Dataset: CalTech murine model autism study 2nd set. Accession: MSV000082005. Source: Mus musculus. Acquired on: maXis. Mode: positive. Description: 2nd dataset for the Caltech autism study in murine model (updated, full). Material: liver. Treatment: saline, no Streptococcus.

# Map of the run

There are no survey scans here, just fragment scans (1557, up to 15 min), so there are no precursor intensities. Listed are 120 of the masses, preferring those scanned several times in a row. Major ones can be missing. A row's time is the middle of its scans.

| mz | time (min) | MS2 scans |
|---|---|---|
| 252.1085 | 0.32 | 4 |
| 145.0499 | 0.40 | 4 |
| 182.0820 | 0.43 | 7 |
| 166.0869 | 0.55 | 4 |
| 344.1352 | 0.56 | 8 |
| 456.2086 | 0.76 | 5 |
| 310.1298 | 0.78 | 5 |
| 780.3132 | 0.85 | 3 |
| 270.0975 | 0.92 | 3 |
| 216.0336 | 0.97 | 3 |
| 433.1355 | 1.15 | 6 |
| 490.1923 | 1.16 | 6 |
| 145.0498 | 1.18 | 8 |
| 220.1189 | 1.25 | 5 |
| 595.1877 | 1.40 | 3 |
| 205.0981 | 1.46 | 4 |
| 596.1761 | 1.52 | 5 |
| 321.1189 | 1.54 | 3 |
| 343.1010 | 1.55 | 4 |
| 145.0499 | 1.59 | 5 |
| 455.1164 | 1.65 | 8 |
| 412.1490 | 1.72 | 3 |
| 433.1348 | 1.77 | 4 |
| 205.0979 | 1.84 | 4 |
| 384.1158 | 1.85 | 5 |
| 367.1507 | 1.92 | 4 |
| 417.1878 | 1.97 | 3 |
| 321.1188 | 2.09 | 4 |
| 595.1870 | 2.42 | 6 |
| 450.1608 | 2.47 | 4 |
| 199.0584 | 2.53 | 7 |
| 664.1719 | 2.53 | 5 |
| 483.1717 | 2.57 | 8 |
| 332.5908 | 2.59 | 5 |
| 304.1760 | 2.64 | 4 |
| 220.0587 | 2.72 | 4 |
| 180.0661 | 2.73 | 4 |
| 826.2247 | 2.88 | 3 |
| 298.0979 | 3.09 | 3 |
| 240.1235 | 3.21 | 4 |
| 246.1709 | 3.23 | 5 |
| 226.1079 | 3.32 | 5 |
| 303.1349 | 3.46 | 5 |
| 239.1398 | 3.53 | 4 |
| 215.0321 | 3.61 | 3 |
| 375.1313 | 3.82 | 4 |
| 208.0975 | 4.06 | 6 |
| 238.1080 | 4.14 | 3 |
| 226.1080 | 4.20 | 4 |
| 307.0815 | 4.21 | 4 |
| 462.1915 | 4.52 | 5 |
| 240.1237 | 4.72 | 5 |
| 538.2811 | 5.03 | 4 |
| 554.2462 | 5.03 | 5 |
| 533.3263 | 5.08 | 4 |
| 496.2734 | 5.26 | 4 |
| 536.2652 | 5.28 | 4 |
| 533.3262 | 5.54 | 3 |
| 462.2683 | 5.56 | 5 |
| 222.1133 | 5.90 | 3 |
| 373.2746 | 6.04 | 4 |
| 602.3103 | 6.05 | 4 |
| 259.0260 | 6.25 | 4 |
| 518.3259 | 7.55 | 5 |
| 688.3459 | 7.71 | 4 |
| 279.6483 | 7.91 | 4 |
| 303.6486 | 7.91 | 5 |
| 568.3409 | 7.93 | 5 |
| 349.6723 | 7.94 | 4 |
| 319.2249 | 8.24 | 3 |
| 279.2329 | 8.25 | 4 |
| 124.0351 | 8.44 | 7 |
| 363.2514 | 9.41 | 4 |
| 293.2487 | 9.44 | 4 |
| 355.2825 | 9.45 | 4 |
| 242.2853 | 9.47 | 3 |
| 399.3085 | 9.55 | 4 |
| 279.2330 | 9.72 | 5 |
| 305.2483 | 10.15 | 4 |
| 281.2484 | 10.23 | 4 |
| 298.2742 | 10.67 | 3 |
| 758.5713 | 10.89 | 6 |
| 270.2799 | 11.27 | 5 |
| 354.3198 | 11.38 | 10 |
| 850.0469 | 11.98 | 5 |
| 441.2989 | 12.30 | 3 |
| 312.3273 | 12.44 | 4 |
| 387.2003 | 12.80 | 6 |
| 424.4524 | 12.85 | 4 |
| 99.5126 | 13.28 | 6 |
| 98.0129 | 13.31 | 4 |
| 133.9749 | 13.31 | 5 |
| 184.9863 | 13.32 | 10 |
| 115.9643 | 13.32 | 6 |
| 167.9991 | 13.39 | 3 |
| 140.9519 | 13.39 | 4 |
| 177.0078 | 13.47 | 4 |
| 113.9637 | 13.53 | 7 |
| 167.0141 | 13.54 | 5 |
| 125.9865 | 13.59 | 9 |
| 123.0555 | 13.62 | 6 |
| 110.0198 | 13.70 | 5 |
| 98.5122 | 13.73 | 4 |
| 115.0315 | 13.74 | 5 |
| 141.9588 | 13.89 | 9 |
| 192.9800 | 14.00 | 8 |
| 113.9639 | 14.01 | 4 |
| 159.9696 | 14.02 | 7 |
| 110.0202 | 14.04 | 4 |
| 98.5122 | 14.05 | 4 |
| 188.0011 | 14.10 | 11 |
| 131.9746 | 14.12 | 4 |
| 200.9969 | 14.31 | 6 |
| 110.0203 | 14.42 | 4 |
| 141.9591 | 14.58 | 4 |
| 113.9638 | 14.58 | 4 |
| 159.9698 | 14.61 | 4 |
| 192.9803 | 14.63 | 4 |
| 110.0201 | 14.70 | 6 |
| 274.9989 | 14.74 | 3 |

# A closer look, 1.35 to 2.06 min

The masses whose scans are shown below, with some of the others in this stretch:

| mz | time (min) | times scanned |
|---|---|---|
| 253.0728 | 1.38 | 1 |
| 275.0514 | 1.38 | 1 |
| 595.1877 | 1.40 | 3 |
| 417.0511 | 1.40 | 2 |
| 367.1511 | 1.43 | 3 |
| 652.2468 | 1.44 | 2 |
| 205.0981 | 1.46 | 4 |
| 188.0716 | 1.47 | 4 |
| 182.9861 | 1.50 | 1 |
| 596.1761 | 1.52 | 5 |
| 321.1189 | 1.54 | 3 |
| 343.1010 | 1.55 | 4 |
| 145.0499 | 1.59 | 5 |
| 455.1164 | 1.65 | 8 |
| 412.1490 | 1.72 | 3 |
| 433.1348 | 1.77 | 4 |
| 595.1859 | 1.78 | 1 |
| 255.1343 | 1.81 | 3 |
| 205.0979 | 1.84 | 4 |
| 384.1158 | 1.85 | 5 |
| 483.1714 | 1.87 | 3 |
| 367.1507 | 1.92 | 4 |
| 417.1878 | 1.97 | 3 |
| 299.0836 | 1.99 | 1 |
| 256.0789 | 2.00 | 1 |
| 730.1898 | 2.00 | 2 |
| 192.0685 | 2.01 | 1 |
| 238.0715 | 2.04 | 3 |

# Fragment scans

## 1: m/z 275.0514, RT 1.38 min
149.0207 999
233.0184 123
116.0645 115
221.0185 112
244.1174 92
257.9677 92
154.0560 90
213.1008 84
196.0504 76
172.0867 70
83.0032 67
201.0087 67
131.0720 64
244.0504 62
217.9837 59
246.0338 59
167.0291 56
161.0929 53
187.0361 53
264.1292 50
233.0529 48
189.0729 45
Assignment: Tentative composition C9H11N2O8+. Possibly formed in the source.
Peak formulas, by exact mass: 149.0207: C3H5N2O5+ (C6H6O3 lost); 167.0291: C3H7N2O6+ (C6H4O2 lost); 187.0361: C6H7N2O5+ (C3H4O3 lost); 221.0185: C9H5N2O5+ (3 H2O lost); 233.0184: C7H7NO8+•

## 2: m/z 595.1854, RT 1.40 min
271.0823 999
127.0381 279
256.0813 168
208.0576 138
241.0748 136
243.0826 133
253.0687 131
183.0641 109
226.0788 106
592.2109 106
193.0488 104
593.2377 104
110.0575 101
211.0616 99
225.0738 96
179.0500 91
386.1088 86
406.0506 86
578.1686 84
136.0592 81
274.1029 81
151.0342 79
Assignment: Tentative composition C24H35O17+. This scan alone may not settle the call.
Peak formulas, by exact mass: 127.0381: C6H7O3+; 179.0500: C13H7O+; 183.0641: C9H11O4+; 193.0488: C10H9O4+; 211.0616: C10H11O5+; 226.0788: C18H10+•; 243.0826: C18H11O+; 271.0823: C12H15O7+

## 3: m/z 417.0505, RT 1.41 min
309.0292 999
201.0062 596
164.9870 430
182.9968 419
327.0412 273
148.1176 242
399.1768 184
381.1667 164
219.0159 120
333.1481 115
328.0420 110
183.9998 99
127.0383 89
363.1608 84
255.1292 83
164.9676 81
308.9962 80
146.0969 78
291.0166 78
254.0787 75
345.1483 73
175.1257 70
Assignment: Small ions: 146.0969 C10H12N+.

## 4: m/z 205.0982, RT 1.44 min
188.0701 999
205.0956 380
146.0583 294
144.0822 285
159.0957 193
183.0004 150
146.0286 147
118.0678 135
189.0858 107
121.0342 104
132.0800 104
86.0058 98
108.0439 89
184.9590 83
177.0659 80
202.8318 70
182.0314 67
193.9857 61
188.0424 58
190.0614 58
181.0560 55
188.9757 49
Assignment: C11H13N2O2+; most likely C11H12N2O2 as [M+H]+. No structure assigned.
Candidates for C11H12N2O2 [M+H]+, with the chance of each: Tryptophan, NC(Cc1c[nH]c2ccccc12)C(=O)O (43%); none of these (57%)
Peak formulas, by exact mass: 108.0439: C6H6NO+ (C5H7NO lost); 132.0800: C9H10N+ (C2H3NO2 lost); 144.0822: C10H10N+ (CH3NO2 lost); 177.0659: C9H9N2O2+ (C2H4 lost); 188.0701: C11H10NO2+ (NH3 lost); 205.0956: C11H13N2O2+ (precursor)

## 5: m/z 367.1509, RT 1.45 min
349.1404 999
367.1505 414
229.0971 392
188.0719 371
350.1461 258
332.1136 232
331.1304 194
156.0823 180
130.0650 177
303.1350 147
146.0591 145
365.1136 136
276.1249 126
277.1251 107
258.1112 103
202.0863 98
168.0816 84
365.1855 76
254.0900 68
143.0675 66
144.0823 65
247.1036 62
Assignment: [M+H]+ of C17H22N2O7; best candidate, uncertain: 1-beta-D-Glucopyranosyl-L-tryptophan, NC(Cc1cn(C2OC(CO)C(O)C(O)C2O)c2ccccc12)C(=O)O.
Candidates for C17H22N2O7 [M+H]+, with the chance of each: 1-beta-D-Glucopyranosyl-L-tryptophan, NC(Cc1cn(C2OC(CO)C(O)C(O)C2O)c2ccccc12)C(=O)O (50%); Tryptophan 2-C-mannoside, NC(Cc1c(C2OC(CO)C(O)C(O)C2O)[nH]c2ccccc12)C(=O)O (10%); NC(Cc1c[nH]c2ccccc12)C(=O)OC1C(O)OC(CO)C(O)C1O (4%); none of these (36%)
Peak formulas, by exact mass: 130.0650: C9H8N+; 144.0823: C10H10N+; 146.0591: C9H8NO+; 156.0823: C11H10N+; 168.0816: C12H10N+ (C5H13NO7 lost); 188.0719: C11H10NO2+ (C6H13NO5 lost); 202.0863: C12H12NO2+ (C5H11NO5 lost); 229.0971: C13H13N2O2+ (C4H10O5 lost); 258.1112: C15H16NO3+ (C2H7NO4 lost); 276.1249: C15H18NO4+ (C2H5NO3 lost); 303.1350: C16H19N2O4+ (CH2O2 + H2O lost); 331.1304: C17H19N2O5+ (2 H2O lost); 332.1136: C17H18NO6+ (H2O + NH3 lost); 349.1404: C17H21N2O6+ (H2O lost); 367.1505: C17H23N2O7+ (precursor)

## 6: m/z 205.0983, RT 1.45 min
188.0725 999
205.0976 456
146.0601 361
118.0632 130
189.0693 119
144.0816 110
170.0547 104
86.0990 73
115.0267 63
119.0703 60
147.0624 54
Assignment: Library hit: Tryptophan; C11H12N2O2; [M+H]+; NC(Cc1c[nH]c2ccccc12)C(=O)O. The isomer O=C(O)CNCc1c[nH]c2ccccc12 fits about as well.
Peak formulas, by exact mass: 144.0816: C10H10N+ (CH3NO2 lost); 146.0601: C9H8NO+ (C2H5NO lost); 205.0976: C11H13N2O2+ (precursor)

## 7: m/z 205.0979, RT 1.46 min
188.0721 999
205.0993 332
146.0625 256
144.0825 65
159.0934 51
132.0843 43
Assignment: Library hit: Tryptophan; C11H12N2O2; [M+H]+; NC(Cc1c[nH]c2ccccc12)C(=O)O. Could also be O=C(O)CNCc1c[nH]c2ccccc12.
Peak formulas, by exact mass: 188.0721: C11H10NO2+ (NH3 lost); 205.0993: C11H13N2O2+ (precursor)

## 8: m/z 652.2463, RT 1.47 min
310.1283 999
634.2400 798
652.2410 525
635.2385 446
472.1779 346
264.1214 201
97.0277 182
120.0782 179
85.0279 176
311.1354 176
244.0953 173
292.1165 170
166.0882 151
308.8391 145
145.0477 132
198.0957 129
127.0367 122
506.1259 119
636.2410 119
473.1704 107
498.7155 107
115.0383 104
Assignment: C27H42NO17+; most likely C27H41NO17 as [M+H]+. No structure assigned.
Candidates for C27H41NO17 [M+H]+, with the chance of each: O=C(O)C(Cc1ccccc1)NCC1(O)OC(CO)C(OC2OC(CO)C(OC3OC(CO)C(O)C(O)C3O)C(O)C2O)C1O (in silico) (7%); O=C(O)C(Cc1ccccc1)NCC1(O)OCC(O)C(OC2OC(CO)C(OC3OC(CO)C(O)C(O)C3O)C(O)C2O)C1O (in silico) (5%); none of these (88%)
Peak formulas, by exact mass: 85.0279: C4H5O2+; 97.0277: C5H5O2+; 115.0383: C5H7O3+; 310.1283: C15H20NO6+; 311.1354: C12H23O9+; 473.1704: C24H27NO9+•; 506.1259: C20H26O15+•; 634.2400: C27H40NO16+ (H2O lost); 635.2385: C27H41NO16+•; 652.2410: C27H42NO17+ (precursor)

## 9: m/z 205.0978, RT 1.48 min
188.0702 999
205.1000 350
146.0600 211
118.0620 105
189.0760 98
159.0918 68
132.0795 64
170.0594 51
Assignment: Tryptophan, C11H12N2O2, [M+H]+, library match (level 2). SMILES NC(Cc1c[nH]c2ccccc12)C(=O)O Could also be O=C(O)CNCc1c[nH]c2ccccc12.
Peak formulas, by exact mass: 146.0600: C9H8NO+ (C2H5NO lost); 159.0918: C10H11N2+ (CH2O2 lost); 170.0594: C11H8NO+ (H2O + NH3 lost); 188.0702: C11H10NO2+ (NH3 lost)

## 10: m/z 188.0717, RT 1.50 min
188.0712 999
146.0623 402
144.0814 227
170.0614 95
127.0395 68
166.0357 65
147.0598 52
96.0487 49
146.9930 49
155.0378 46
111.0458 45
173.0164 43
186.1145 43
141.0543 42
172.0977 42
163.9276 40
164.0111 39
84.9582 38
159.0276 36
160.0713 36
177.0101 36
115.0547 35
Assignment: Appears at about the same time as scan 6, and together they fit one molecule, C11H12N2O2, as [M+H]+ there and [M+H-NH3]+ here. That would make the ion C11H10NO2+.

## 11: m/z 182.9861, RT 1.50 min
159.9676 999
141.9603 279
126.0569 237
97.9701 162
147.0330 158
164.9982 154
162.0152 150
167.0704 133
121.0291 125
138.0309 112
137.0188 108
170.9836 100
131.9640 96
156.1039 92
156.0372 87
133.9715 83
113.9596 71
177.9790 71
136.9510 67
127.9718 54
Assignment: Likely inorganic or metal-containing ion. This scan alone may not settle the call.

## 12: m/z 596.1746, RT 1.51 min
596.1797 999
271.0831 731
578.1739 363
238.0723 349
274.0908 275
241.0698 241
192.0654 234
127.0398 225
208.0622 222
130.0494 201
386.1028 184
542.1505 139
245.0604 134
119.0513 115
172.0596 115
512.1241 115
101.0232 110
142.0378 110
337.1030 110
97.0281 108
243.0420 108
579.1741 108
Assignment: Small ions: 127.0398 C6H7O3+, 101.0232 C4H5O3+.

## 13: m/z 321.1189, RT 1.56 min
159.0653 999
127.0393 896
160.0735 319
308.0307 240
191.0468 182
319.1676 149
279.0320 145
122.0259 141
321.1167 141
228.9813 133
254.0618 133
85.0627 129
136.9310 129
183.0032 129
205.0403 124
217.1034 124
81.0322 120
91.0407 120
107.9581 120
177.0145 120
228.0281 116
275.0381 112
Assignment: Tentative composition C13H21O9+. This scan alone may not settle the call.

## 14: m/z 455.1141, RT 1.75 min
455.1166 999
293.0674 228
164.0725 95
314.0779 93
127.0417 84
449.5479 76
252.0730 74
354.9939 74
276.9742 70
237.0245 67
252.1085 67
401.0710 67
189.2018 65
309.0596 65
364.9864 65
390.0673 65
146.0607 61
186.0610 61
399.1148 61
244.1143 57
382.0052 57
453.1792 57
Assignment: Tentative composition C18H24NaO12+. This scan alone may not settle the call.

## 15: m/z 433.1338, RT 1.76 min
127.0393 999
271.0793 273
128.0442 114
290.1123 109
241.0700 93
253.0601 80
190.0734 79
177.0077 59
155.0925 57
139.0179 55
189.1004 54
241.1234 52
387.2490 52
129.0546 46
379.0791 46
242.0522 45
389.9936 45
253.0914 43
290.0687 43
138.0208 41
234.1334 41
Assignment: [M+H]+ of C18H24O12; a weak lead is Licoagroside B, Cc1occc(=O)c1OC1OC(COC(=O)CC(C)(O)CC(=O)O)C(O)C(O)C1O or something close to it. This scan alone may not settle the call.
Candidates for C18H24O12 [M+H]+, with the chance of each: Licoagroside B, Cc1occc(=O)c1OC1OC(COC(=O)CC(C)(O)CC(=O)O)C(O)C(O)C1O (35%); none of these (65%)
Peak formulas, by exact mass: 127.0393: C6H7O3+; 129.0546: C6H9O3+; 241.0700: C11H13O6+ (C7H12O6 lost); 241.1234: C16H17O2+; 253.0914: C9H17O8+ (C9H8O4 lost)

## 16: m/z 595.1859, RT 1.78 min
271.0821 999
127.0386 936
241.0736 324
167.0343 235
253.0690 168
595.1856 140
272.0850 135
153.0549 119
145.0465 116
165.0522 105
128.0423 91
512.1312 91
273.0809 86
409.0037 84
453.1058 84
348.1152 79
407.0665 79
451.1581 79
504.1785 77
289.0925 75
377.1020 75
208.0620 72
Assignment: Tentative composition C24H35O17+.
Peak formulas, by exact mass: 127.0386: C6H7O3+; 153.0549: C8H9O3+; 167.0343: C8H7O4+; 271.0821: C12H15O7+; 273.0809: C8H17O10+; 289.0925: C12H17O8+; 407.0665: C11H19O16+ (C13H16O lost); 451.1581: C22H27O10+; 595.1856: C24H35O17+ (precursor)

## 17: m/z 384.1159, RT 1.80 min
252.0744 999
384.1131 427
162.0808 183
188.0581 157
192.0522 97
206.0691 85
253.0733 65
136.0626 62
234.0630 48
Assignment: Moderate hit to S-N6-succinyladenosine, C1(n2cnc3c(NC(CC(=O)O)C(=O)O)ncnc32)OC(CO)C(O)C1O; C14H17N5O8 as [M+H]+. The formula is firmer than the structure.
Peak formulas, by exact mass: 136.0626: C5H6N5+; 192.0522: C7H6N5O2+ (C7H12O6 lost); 253.0733: C13H9N4O2+; 384.1131: C14H18N5O8+ (precursor)

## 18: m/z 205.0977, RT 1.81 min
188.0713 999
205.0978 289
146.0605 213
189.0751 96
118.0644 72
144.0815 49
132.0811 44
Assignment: Putatively Tryptophan (C11H12N2O2, [M+H]+): NC(Cc1c[nH]c2ccccc12)C(=O)O Ambiguous: O=C(O)CNCc1c[nH]c2ccccc12 fits too.
Peak formulas, by exact mass: 118.0644: C8H8N+ (C3H5NO2 lost); 132.0811: C9H10N+ (C2H3NO2 lost); 144.0815: C10H10N+ (CH3NO2 lost); 146.0605: C9H8NO+ (C2H5NO lost); 188.0713: C11H10NO2+ (NH3 lost); 205.0978: C11H13N2O2+ (precursor)

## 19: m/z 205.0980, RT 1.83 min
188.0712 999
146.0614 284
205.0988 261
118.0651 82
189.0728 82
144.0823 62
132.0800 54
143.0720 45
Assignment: Putatively Tryptophan (C11H12N2O2, [M+H]+): NC(Cc1c[nH]c2ccccc12)C(=O)O Alternative with the same formula: O=C(O)CNCc1c[nH]c2ccccc12.
Peak formulas, by exact mass: 118.0651: C8H8N+ (C3H5NO2 lost); 132.0800: C9H10N+ (C2H3NO2 lost); 144.0823: C10H10N+ (CH3NO2 lost); 146.0614: C9H8NO+ (C2H5NO lost); 188.0712: C11H10NO2+ (NH3 lost); 205.0988: C11H13N2O2+ (precursor)

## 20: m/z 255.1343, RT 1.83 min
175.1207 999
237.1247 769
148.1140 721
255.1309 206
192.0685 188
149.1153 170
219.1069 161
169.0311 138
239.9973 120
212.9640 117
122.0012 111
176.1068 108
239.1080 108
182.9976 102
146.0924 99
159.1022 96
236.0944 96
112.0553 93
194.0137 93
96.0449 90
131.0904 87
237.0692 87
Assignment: [M+H]+ of C12H18N2O4; best candidate, uncertain: pyrraline, NC(CCCCn1c(C=O)ccc1CO)C(=O)O.
Candidates for C12H18N2O4 [M+H]+, with the chance of each: pyrraline, NC(CCCCn1c(C=O)ccc1CO)C(=O)O (60%); none of these (40%)
Peak formulas, by exact mass: 96.0449: C5H6NO+ (C7H13NO3 lost); 159.1022: C8H15O3+ (C4H4N2O lost); 176.1068: C11H14NO+ (CH5NO3 lost); 237.1247: C12H17N2O3+ (H2O lost)

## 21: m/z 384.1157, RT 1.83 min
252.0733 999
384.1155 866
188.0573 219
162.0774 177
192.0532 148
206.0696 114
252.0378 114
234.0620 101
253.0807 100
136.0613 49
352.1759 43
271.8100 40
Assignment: Tentative: S-N6-succinyladenosine (C14H17N5O8, [M+H]+), O=C(O)CC(Nc1ncnc2c1ncn2C1OC(CO)C(O)C1O)C(=O)O, or a close isomer.
Peak formulas, by exact mass: 188.0573: C8H6N5O+ (C6H12O7 lost); 206.0696: C10H10N2O3+•; 252.0733: C9H10N5O4+ (C5H8O4 lost); 384.1155: C14H18N5O8+ (precursor)

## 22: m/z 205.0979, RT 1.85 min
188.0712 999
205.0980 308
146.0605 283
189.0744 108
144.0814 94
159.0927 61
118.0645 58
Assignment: C11H12N2O2, seen as [M+H]+. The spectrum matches Tryptophan, c1cccc2[nH]cc(CC(N)C(=O)O)c12 (MSI level 2). The isomer O=C(O)CNCc1c[nH]c2ccccc12 fits about as well.
Peak formulas, by exact mass: 118.0645: C8H8N+ (C3H5NO2 lost); 144.0814: C10H10N+ (CH3NO2 lost); 146.0605: C9H8NO+ (C2H5NO lost); 159.0927: C10H11N2+ (CH2O2 lost); 188.0712: C11H10NO2+ (NH3 lost); 205.0980: C11H13N2O2+ (precursor)

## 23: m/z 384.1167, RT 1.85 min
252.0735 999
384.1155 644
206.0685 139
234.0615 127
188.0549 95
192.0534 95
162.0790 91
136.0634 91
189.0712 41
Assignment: [M+H]+ of C14H17N5O8. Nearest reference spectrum S-N6-succinyladenosine, O=C(O)CC(Nc1ncnc2c1ncn2C1OC(CO)C(O)C1O)C(=O)O; the fit is partial, so an isomer is as likely.
Peak formulas, by exact mass: 188.0549: C7H10NO5+ (C7H8N4O3 lost); 206.0685: C8H8N5O2+ (C6H10O6 lost); 252.0735: C9H10N5O4+ (C5H8O4 lost); 384.1155: C14H18N5O8+ (precursor)

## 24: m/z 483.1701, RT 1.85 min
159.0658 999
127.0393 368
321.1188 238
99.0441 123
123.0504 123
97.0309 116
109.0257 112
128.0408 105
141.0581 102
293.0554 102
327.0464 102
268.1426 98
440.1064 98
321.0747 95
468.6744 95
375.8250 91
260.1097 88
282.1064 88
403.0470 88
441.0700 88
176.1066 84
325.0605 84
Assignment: Mass differences fit C6H10O5 to 321.1188, C12H20O10 to 159.0658.

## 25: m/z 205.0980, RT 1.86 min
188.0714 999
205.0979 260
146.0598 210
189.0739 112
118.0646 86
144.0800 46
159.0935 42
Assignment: Tryptophan, C11H12N2O2, [M+H]+, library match (level 2). SMILES C(N)(Cc1c[nH]c2ccccc12)C(=O)O Could also be O=C(O)CNCc1c[nH]c2ccccc12.
Peak formulas, by exact mass: 118.0646: C8H8N+ (C3H5NO2 lost); 144.0800: C10H10N+ (CH3NO2 lost); 146.0598: C9H8NO+ (C2H5NO lost); 188.0714: C11H10NO2+ (NH3 lost); 205.0979: C11H13N2O2+ (precursor)

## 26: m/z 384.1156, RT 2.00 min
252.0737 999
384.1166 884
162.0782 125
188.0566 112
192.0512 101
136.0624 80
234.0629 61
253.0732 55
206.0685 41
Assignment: [M+H]+ of S-N6-succinyladenosine (C14H17N5O8); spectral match. O=C(O)CC(Nc1ncnc2c1ncn2C1OC(CO)C(O)C1O)C(=O)O.
Peak formulas, by exact mass: 136.0624: C5H6N5+ protonated adenine; 162.0782: C7H8N5+; 206.0685: C8H8N5O2+ (C6H10O6 lost); 252.0737: C9H10N5O4+ (C5H8O4 lost); 253.0732: C13H9N4O2+; 384.1166: C14H18N5O8+ (precursor)

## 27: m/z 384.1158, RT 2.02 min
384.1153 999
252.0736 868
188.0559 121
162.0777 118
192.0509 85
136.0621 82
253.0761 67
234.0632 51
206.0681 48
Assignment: S-N6-succinyladenosine, C14H17N5O8, [M+H]+, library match (level 2). SMILES O=C(O)CC(Nc1ncnc2c1ncn2C1OC(CO)C(O)C1O)C(=O)O Regioisomers cannot be ruled out by MS2.
Peak formulas, by exact mass: 136.0621: C5H6N5+ protonated adenine; 162.0777: C7H8N5+; 206.0681: C8H8N5O2+ (C6H10O6 lost); 234.0632: C9H8N5O3+ (C5H10O5 lost); 252.0736: C9H10N5O4+ (C5H8O4 lost); 384.1153: C14H18N5O8+ (precursor)

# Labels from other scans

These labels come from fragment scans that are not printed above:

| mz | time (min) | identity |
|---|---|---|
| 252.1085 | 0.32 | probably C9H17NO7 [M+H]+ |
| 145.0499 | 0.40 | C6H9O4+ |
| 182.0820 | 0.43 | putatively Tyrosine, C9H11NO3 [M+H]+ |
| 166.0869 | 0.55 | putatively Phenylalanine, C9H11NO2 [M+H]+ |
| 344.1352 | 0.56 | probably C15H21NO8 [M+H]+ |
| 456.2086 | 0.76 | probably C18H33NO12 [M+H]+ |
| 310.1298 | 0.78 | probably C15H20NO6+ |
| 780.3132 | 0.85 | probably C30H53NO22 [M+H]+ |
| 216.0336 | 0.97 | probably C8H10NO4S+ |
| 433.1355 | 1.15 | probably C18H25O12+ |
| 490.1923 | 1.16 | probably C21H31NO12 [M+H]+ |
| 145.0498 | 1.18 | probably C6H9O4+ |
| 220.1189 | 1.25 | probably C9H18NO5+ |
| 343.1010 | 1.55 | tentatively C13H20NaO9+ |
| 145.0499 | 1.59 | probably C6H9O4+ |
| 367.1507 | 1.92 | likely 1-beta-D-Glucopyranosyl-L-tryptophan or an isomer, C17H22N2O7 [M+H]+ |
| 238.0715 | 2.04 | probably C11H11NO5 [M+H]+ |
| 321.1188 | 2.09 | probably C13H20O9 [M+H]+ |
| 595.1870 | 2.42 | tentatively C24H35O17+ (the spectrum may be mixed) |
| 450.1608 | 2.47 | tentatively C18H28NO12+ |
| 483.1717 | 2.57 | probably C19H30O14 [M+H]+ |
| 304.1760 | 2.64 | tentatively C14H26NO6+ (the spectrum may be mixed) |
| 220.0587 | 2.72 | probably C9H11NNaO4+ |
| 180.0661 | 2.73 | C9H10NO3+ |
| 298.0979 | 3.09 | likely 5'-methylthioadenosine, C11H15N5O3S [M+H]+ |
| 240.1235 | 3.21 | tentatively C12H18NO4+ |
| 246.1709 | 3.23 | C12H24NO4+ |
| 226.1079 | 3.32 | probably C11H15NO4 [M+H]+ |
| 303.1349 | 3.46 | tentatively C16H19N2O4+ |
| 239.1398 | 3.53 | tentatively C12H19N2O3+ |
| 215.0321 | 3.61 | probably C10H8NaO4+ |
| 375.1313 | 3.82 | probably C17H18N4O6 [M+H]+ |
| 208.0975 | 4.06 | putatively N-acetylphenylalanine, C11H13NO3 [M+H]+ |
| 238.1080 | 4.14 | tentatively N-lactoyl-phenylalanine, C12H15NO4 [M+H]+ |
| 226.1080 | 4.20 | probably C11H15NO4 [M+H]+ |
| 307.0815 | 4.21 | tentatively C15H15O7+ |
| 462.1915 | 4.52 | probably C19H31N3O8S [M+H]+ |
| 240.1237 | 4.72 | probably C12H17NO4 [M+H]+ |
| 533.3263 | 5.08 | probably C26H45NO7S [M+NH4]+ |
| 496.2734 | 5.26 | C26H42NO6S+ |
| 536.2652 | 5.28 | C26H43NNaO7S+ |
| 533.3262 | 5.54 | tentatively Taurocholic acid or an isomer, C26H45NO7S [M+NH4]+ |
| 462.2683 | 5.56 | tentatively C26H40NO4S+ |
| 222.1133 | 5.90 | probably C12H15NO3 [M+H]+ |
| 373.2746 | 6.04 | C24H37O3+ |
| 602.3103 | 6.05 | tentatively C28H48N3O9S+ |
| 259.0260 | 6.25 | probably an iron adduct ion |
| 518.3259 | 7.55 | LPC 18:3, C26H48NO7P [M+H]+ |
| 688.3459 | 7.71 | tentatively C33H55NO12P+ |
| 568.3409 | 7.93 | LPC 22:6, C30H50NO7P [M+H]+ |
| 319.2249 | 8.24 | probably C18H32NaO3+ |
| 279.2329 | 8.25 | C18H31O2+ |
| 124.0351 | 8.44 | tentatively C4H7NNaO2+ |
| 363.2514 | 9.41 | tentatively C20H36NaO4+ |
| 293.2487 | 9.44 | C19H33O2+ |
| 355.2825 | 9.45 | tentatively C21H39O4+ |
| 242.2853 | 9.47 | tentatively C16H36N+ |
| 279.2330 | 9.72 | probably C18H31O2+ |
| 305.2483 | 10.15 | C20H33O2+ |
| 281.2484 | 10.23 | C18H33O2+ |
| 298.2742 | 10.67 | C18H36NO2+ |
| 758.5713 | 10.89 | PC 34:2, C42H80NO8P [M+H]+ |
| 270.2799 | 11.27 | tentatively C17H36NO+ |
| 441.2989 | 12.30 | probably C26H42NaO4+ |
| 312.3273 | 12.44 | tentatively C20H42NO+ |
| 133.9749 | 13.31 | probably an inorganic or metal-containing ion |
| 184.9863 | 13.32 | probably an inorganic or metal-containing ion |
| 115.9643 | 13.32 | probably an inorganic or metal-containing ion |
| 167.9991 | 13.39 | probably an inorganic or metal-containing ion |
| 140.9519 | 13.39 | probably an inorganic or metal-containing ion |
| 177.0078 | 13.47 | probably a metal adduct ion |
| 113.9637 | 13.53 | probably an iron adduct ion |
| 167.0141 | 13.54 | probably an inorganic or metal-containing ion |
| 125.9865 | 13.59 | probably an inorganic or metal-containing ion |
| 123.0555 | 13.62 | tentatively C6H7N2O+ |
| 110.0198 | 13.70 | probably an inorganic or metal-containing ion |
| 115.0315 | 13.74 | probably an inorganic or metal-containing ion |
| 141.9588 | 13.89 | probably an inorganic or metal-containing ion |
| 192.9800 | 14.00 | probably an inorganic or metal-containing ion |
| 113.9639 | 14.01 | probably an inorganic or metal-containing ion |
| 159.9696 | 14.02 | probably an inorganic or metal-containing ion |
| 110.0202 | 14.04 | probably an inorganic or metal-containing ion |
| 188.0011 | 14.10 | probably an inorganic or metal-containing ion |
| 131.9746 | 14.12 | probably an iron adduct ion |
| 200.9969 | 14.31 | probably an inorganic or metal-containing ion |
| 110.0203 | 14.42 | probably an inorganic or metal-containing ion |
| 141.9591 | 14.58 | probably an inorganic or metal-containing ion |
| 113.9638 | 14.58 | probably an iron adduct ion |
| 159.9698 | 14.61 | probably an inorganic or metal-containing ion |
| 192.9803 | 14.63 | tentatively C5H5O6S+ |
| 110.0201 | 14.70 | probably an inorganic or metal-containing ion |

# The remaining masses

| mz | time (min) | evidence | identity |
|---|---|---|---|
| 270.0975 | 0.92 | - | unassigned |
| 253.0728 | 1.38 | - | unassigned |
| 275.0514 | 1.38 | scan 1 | tentatively C9H11N2O8+ |
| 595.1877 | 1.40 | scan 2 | tentatively C24H35O17+ |
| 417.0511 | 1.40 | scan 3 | unassigned |
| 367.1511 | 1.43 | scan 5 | tentatively 1-beta-D-Glucopyranosyl-L-tryptophan, C17H22N2O7 [M+H]+ |
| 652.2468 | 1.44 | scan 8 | probably C27H41NO17 [M+H]+ |
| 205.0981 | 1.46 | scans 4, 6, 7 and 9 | putatively Tryptophan or an isomer, C11H12N2O2 [M+H]+ |
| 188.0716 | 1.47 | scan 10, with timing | probably [M+H-NH3]+ of the molecule that gives 205.0981 (putatively Tryptophan or an isomer) |
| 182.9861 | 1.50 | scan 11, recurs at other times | probably an inorganic or metal-containing ion (perhaps background, or a peak's tail) |
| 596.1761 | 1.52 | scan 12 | unassigned |
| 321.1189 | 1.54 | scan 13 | tentatively C13H21O9+ |
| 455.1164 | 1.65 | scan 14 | tentatively C18H24NaO12+ |
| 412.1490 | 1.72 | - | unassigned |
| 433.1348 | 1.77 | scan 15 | tentatively Licoagroside B or an isomer, C18H24O12 [M+H]+ |
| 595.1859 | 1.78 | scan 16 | tentatively C24H35O17+ |
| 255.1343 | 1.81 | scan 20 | tentatively pyrraline, C12H18N2O4 [M+H]+ |
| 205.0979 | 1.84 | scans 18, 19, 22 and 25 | putatively Tryptophan or an isomer, C11H12N2O2 [M+H]+ |
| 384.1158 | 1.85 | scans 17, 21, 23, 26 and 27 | putatively S-N6-succinyladenosine, C14H17N5O8 [M+H]+ |
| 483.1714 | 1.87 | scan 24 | unassigned |
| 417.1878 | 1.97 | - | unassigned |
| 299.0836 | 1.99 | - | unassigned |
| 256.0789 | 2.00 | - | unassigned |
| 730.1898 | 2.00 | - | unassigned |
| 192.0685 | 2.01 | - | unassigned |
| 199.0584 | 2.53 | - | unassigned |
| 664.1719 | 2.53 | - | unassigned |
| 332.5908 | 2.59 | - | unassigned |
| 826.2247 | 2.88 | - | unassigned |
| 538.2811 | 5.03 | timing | probably [M+Na]+ of the molecule that gives 533.3263 (C26H45NO7S) |
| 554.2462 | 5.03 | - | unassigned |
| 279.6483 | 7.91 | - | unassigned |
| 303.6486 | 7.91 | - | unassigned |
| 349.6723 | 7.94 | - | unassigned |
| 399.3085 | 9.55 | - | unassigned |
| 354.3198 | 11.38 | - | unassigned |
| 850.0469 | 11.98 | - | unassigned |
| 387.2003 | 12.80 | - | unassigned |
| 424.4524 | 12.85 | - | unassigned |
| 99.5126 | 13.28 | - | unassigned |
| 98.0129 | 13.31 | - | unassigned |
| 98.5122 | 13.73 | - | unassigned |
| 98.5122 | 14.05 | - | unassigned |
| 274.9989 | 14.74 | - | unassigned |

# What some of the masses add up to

- At 1.46 min, 2 masses probably come from one molecule, putatively Tryptophan or an isomer (C11H12N2O2): 205.0981 [M+H]+ and 188.0716 [M+H-NH3]+.
- At 5.08 min, 2 masses probably come from one molecule, C26H45NO7S: 533.3263 [M+NH4]+ and 538.2811 [M+Na]+.